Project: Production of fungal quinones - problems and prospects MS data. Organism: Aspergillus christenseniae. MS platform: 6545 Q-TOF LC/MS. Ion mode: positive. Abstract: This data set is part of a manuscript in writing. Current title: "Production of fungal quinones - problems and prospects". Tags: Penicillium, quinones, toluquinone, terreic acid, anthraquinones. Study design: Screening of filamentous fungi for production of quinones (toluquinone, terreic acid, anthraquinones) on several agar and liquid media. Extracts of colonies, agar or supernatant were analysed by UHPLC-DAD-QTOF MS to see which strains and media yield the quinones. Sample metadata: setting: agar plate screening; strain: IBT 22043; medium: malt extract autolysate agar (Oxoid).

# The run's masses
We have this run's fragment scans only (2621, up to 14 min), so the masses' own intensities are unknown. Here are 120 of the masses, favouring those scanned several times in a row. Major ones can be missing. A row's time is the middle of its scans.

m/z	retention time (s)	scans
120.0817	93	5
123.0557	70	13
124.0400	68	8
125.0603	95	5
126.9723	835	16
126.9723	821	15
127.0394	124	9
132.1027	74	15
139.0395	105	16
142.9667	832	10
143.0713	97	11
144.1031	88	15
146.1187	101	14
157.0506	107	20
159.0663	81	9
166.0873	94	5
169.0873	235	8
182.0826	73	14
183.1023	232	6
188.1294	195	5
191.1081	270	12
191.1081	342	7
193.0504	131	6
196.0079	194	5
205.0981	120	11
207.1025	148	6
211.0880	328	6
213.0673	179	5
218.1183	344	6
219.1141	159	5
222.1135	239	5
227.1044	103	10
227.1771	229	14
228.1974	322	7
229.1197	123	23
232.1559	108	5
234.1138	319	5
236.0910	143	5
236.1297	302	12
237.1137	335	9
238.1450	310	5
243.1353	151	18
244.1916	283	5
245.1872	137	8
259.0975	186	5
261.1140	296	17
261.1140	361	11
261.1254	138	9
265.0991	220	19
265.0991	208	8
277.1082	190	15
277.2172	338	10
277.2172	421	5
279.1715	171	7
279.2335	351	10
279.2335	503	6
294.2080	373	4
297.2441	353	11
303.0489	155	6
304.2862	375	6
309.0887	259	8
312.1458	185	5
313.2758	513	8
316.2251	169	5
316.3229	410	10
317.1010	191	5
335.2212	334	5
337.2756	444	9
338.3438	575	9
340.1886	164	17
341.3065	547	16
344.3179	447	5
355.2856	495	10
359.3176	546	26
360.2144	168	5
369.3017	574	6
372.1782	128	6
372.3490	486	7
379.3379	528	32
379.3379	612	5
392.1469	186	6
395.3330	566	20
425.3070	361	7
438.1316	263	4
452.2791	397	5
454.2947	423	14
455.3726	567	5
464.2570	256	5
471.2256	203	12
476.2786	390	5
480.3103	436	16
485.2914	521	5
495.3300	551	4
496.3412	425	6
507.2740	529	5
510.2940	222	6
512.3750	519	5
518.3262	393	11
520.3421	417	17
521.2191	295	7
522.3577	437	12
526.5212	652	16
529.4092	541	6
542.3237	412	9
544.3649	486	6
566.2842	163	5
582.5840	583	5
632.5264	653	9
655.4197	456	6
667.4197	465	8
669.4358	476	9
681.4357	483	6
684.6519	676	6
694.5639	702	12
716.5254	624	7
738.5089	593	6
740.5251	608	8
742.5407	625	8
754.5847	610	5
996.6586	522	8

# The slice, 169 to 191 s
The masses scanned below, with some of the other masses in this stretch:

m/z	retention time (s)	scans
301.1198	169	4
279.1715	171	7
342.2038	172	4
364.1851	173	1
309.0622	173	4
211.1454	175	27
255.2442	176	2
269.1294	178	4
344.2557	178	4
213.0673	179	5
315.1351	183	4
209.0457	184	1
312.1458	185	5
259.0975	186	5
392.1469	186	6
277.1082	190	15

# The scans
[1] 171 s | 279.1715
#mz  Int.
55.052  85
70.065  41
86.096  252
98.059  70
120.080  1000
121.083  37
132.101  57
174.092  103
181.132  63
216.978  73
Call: Tentative: H-Phe-Leu-OH (C15H22N2O3, [M+H]+), CC(C)CC(NC(=O)C(N)Cc1ccccc1)C(=O)O, or a close isomer. The spectrum does not separate it from Phenylalanylisoleucine (CCC(C)C(NC(=O)C(N)Cc1ccccc1)C(=O)O). Compound class: Organic acids and derivatives > Carboxylic acids and derivatives.
Fragment ions:
- 132.101: C6H14NO2+
- 120.080: C8H10N+
- 86.096: C5H12N+
- 70.065: C4H8N+

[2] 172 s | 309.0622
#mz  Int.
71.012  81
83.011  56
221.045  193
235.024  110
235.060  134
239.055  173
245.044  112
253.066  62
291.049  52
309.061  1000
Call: Losses from the precursor: CH2O2 + H2O to 245.044. Fragments with one fitting formula: 71.012 C3H3O2+.

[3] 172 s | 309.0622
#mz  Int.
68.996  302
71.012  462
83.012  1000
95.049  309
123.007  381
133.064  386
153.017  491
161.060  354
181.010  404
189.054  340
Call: Likely formula C14H12O8 ([M+H]+, ion C14H13O8+).
Fragment ions:
- 189.054: C11H9O3+
- 153.017: C7H5O4+
- 133.064: C9H9O+
- 95.049: C6H7O+
- 83.012: C4H3O2+
- 71.012: C3H3O2+
- 68.996: C3HO2+

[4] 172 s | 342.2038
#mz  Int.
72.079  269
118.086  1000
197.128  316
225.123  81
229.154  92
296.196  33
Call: Best ion formula, uncertain: C16H28N3O5+.
Fragment ions:
- 229.154: C11H21N2O3+
- 197.128: C10H17N2O2+
- 118.086: C5H12NO2+
- 72.079: C4H10N+

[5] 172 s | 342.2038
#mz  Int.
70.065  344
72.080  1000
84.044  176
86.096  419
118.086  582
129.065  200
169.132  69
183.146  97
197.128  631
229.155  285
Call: The ion is C16H28N3O5+.
Fragment ions:
- 229.155: C14H19N3+•
- 197.128: C10H17N2O2+
- 169.132: C9H17N2O+
- 129.065: C5H9N2O2+
- 118.086: C5H12NO2+
- 86.096: C5H12N+
- 84.044: C4H6NO+
- 72.080: C4H10N+
- 70.065: C4H8N+

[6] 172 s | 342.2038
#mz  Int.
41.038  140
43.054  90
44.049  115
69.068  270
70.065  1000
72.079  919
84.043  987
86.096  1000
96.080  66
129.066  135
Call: The ion is C16H28N3O5+.
Fragment ions:
- 96.080: C6H10N+
- 86.096: C5H12N+
- 84.043: C4H6NO+
- 72.079: C4H10N+
- 70.065: C4H8N+
- 44.049: C2H6N+
- 43.054: C3H7+
- 41.038: C3H5+

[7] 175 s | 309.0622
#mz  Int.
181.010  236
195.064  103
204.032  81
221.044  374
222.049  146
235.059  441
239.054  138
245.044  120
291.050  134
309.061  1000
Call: Tentative formulas, best first: C15H9N4O4+, score 0.16. Losses from the precursor: CH2O2 + H2O to 245.044, C2H2O3 to 235.059.

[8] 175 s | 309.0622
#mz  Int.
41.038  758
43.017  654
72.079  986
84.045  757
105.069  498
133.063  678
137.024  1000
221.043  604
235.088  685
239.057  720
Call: The ion is C14H13O8+. This scan alone may not settle the call.

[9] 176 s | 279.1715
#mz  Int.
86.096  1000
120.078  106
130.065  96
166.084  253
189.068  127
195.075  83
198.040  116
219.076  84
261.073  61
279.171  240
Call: Tentatively H-Leu-Phe-OH, CC(C)CC(N)C(=O)NC(Cc1ccccc1)C(=O)O or a related isomer (C15H22N2O3, [M+H]+). Likely class: Carboxylic acids and derivatives. This scan alone may not settle the call.
Fragment ions:
- 279.171: C15H23N2O3+ precursor
- 195.075: C9H11N2O3+ loss of C6H12
- 166.084: C9H12NO2+
- 130.065: C9H8N+
- 86.096: C5H12N+

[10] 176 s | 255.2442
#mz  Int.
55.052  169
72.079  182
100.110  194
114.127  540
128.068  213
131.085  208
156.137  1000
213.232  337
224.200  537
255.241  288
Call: The ion is C15H31N2O+.
Fragment ions:
- 255.241: C15H31N2O+ precursor
- 224.200: C14H26NO+ loss of CH5N
- 156.137: C9H18NO+ loss of C6H13N
- 131.085: C10H11+
- 114.127: C7H16N+

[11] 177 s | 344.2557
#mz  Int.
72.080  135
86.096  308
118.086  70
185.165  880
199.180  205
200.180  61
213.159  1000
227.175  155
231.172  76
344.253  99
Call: Tentatively Ile-Val-Leu, CCC(C)C(N)C(=O)NC(C(=O)NC(CC(C)C)C(=O)O)C(C)C or a related isomer (C17H33N3O4, [M+H]+). Likely class: Polypeptides.
Fragment ions:
- 344.253: C17H34N3O4+ precursor
- 231.172: C16H23O+
- 227.175: C12H23N2O2+
- 213.159: C11H21N2O2+
- 118.086: C5H12NO2+
- 86.096: C5H12N+
- 72.080: C4H10N+

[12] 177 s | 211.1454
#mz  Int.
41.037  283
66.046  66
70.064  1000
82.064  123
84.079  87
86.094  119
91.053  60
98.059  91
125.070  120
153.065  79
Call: Likely formula C11H18N2O2 ([M+H]+, ion C11H19N2O2+). Likely class: Carboxylic acids and derivatives.
Candidates for C11H18N2O2 [M+H]+, with the chance of each:
- Cyclo(proline-leucine), CC(C)CC1NC(=O)C2CCCN2C1=O: 44%
- none of these: 56%
Fragment ions:
- 153.065: C7H9N2O2+ loss of C4H10
- 125.070: C6H9N2O+ loss of C5H10O
- 98.059: C5H8NO+
- 91.053: C7H7+
- 84.079: C5H10N+
- 82.064: C5H8N+
- 70.064: C4H8N+
- 41.037: C3H5+

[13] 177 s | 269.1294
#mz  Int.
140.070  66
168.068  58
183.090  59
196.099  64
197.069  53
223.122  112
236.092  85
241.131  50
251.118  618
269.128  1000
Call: Likely formula C16H16N2O2 ([M+H]+, ion C16H17N2O2+).

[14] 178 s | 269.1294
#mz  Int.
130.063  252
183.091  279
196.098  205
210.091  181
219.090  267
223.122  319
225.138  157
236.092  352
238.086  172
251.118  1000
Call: Likely formula C16H16N2O2 ([M+H]+, ion C16H17N2O2+).
Candidates for C16H16N2O2 [M+H]+, with the chance of each:
- Rugulovasine B, CNC1Cc2c[nH]c3cccc(c23)C12C=C(C)C(=O)O2: 48%
- CC1=CC2(O)c3cccc4[nH]cc(c34)CC2N(C)C1=O: 17%
- none of these: 35%
Fragment ions:
- 238.086: C15H12NO2+ loss of CH5N
- 236.092: C15H12N2O+•
- 225.138: C15H17N2+ loss of CO2
- 223.122: C15H15N2+ loss of CH2O2
- 219.090: C15H11N2+
- 196.098: C13H12N2+•
- 183.091: C12H11N2+ loss of C4H6O2

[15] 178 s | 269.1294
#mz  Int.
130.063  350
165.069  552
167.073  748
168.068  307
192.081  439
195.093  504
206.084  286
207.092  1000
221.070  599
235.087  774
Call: Likely formula C16H16N2O2 ([M+H]+, ion C16H17N2O2+).

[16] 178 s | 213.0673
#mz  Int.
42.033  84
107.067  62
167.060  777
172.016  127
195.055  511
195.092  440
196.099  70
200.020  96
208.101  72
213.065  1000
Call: Best ion formula, uncertain: C12H9N2O2+.

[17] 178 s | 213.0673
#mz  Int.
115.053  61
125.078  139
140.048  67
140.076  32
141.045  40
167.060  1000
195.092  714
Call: Likely formula C12H8N2O2 ([M+H]+, ion C12H9N2O2+). This scan alone may not settle the call.
Candidates for C12H8N2O2 [M+H]+, with the chance of each:
- 9H-pyrido[3,4-b]indole-3-carboxylic acid, O=C(O)c1cc2c(cn1)[nH]c1ccccc12: 13%
- 9H-beta-carboline-3-carboxylic acid, O=C(O)c1cc2c3ccccc3nc-2c[nH]1: 4%
- none of these: 83%
Fragment ions:
- 167.060: C11H7N2+ loss of CH2O2
- 140.048: C10H6N+ loss of C2H3NO2
- 115.053: C9H7+ loss of C3H2N2O2

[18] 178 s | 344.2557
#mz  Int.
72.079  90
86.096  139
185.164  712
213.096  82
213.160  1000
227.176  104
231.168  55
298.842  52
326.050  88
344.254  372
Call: The ion is C17H34N3O4+. This scan alone may not settle the call.

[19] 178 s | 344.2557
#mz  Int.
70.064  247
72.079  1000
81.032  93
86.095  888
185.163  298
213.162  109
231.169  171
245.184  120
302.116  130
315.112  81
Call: Likely formula C17H33N3O4 ([M+H]+, ion C17H34N3O4+). Likely class: Polypeptides.
Fragment ions:
- 245.184: C12H25N2O3+ loss of C5H9NO
- 231.169: C11H23N2O3+
- 213.162: C16H21+
- 185.163: C10H21N2O+
- 86.095: C5H12N+
- 81.032: C5H5O+
- 72.079: C4H10N+

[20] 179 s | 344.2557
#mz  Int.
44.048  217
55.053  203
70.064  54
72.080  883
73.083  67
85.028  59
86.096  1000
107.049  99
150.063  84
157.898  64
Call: Tentatively Val-Leu-Ile, CCC(C)C(NC(=O)C(CC(C)C)NC(=O)C(N)C(C)C)C(=O)O or a related isomer (C17H33N3O4, [M+H]+). Likely class: Polypeptides.
Fragment ions:
- 107.049: C7H7O+
- 86.096: C5H12N+
- 85.028: C4H5O2+
- 72.080: C4H10N+
- 70.064: C4H8N+
- 44.048: C2H6N+

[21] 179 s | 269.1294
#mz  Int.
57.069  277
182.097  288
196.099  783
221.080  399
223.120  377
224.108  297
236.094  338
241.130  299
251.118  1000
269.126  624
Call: Likely formula C16H16N2O2 ([M+H]+, ion C16H17N2O2+).

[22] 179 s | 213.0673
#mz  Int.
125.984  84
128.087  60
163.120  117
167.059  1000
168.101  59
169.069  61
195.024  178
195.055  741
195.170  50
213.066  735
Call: Likely formula C12H8N2O2 ([M+H]+, ion C12H9N2O2+).
Candidates for C12H8N2O2 [M+H]+, with the chance of each:
- 1H-pyrrolo[3,2-h]quinoline-2-carboxylic acid, O=C(O)c1cc2ccc3cccnc3c2[nH]1: 10%
- 2,3-Phenazinediol, Oc1cc2nc3ccccc3nc2cc1O: 3%
- none of these: 87%
Fragment ions:
- 213.066: C12H9N2O2+ precursor
- 195.055: C12H7N2O+ loss of H2O
- 167.059: C11H7N2+ loss of CH2O2

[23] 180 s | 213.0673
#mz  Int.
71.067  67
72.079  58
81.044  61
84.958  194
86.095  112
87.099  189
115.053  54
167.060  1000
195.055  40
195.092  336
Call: Best ion formula, uncertain: C12H9N2O2+. This scan alone may not settle the call.

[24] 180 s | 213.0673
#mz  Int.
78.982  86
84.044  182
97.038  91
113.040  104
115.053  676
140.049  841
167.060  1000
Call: Likely formula C12H8N2O2 ([M+H]+, ion C12H9N2O2+).
Candidates for C12H8N2O2 [M+H]+, with the chance of each:
- 1H-pyrrolo[3,2-h]quinoline-2-carboxylic acid, O=C(O)c1cc2ccc3cccnc3c2[nH]1: 7%
- 9H-pyrido[3,4-b]indole-3-carboxylic acid, O=C(O)c1cc2c(cn1)[nH]c1ccccc12: 6%
- none of these: 87%
Fragment ions:
- 167.060: C11H7N2+ loss of CH2O2
- 115.053: C9H7+ loss of C3H2N2O2

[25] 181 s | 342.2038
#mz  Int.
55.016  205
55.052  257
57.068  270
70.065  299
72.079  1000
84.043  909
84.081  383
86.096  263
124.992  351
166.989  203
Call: The ion is C16H28N3O5+. This scan alone may not settle the call. Some main peaks are unassigned, so the spectrum may be mixed.

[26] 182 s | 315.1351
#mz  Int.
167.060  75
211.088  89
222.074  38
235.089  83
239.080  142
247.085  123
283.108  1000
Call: The ion is C17H19N2O4+. This scan alone may not settle the call.

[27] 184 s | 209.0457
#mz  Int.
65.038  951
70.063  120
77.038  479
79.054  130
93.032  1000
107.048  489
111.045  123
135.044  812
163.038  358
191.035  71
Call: Likely formula C10H8O5 ([M+H]+, ion C10H9O5+).
Candidates, with the chance of each:
- Chorismic acid, C=C(OC1C=C(C(=O)O)C=CC1O)C(=O)O as [M+H-H2O]+: 13%
- O=c1oc(CO)cc2cc(O)cc(O)c12 as [M+H]+: 5%
- none of these: 82%
Fragment ions:
- 163.038: C9H7O3+ loss of CH2O2
- 135.044: C8H7O2+ loss of C2H2O3
- 107.048: C7H7O+
- 93.032: C6H5O+
- 79.054: C6H7+
- 77.038: C6H5+
- 65.038: C5H5+

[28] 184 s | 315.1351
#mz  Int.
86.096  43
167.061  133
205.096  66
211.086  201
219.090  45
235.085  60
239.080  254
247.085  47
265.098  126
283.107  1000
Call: Likely formula C17H18N2O4 ([M+H]+, ion C17H19N2O4+). Likely class: Harmala alkaloids.
Candidates for C17H18N2O4 [M+H]+, with the chance of each:
- COC(CC(=O)c1nccc2c1[nH]c1ccccc12)C(O)CO (in silico): 18%
- none of these: 82%
Fragment ions:
- 283.107: C16H15N2O3+ loss of CH4O
- 247.085: C16H11N2O+
- 239.080: C14H11N2O2+ loss of C3H8O2
- 235.085: C15H11N2O+
- 219.090: C15H11N2+
- 211.086: C13H11N2O+
- 205.096: C11H13N2O2+
- 86.096: C5H12N+

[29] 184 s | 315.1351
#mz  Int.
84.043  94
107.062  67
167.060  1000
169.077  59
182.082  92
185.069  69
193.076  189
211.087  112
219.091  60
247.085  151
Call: Likely formula C17H18N2O4 ([M+H]+, ion C17H19N2O4+). Likely class: Harmala alkaloids.
Candidates for C17H18N2O4 [M+H]+, with the chance of each:
- COC(CC(=O)c1nccc2c1[nH]c1ccccc12)C(O)CO (in silico): 12%
- COC(CO)C(O)CC(=O)c1nccc2c1[nH]c1ccccc12 (in silico): 4%
- none of these: 84%
Fragment ions:
- 247.085: C16H11N2O+
- 219.091: C15H11N2+
- 185.069: C11H9N2O+
- 167.060: C11H7N2+
- 84.043: C4H6NO+

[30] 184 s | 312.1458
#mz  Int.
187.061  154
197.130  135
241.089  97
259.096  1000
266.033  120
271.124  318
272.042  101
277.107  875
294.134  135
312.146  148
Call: The ion is C15H22NO6+.

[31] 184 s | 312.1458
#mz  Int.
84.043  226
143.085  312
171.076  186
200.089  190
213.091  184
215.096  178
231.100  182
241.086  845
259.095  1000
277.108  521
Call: The ion is C15H22NO6+.

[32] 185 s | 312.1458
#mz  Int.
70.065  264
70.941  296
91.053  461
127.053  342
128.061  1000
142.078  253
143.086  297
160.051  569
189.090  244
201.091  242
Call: Best ion formula, uncertain: C15H22NO6+.
Fragment ions:
- 189.090: C12H13O2+
- 160.051: C10H8O2+•
- 128.061: C10H8+•
- 127.053: C10H7+
- 91.053: C7H7+
- 70.065: C4H8N+

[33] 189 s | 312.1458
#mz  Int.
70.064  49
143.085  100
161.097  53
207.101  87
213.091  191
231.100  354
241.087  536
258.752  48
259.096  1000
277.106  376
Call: The ion is C15H22NO6+.
Fragment ions:
- 277.106: C15H17O5+ loss of H2O + NH3
- 259.096: C15H15O4+ loss of 2 H2O + NH3
- 231.100: C14H15O3+
- 207.101: C12H15O3+
- 143.085: C11H11+

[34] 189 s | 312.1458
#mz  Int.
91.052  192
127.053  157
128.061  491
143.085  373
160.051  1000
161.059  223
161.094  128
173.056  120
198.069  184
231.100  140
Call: The ion is C15H22NO6+. This scan alone may not settle the call.
Fragment ions:
- 231.100: C14H15O3+
- 161.094: C11H13O+
- 161.059: C10H9O2+
- 160.051: C10H8O2+•
- 143.085: C11H11+
- 128.061: C10H8+•
- 127.053: C10H7+

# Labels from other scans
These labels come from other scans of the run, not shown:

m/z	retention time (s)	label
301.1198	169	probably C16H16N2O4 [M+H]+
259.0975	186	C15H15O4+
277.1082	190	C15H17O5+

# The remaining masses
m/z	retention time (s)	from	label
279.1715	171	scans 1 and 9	tentatively H-Phe-Leu-OH or an isomer, C15H22N2O3 [M+H]+
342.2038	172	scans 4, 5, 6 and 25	tentatively C16H28N3O5+
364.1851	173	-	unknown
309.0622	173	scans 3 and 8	probably C14H12O8 [M+H]+
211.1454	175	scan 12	probably C11H18N2O2 [M+H]+
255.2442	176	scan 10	C15H31N2O+
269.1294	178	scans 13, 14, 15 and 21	probably C16H16N2O2 [M+H]+
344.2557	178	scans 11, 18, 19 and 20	tentatively Ile-Val-Leu or an isomer, C17H33N3O4 [M+H]+
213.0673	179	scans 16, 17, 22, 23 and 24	probably C12H8N2O2 [M+H]+
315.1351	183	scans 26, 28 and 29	probably C17H18N2O4 [M+H]+
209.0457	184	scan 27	probably C10H8O5 [M+H]+
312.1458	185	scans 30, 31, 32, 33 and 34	probably C15H22NO6+
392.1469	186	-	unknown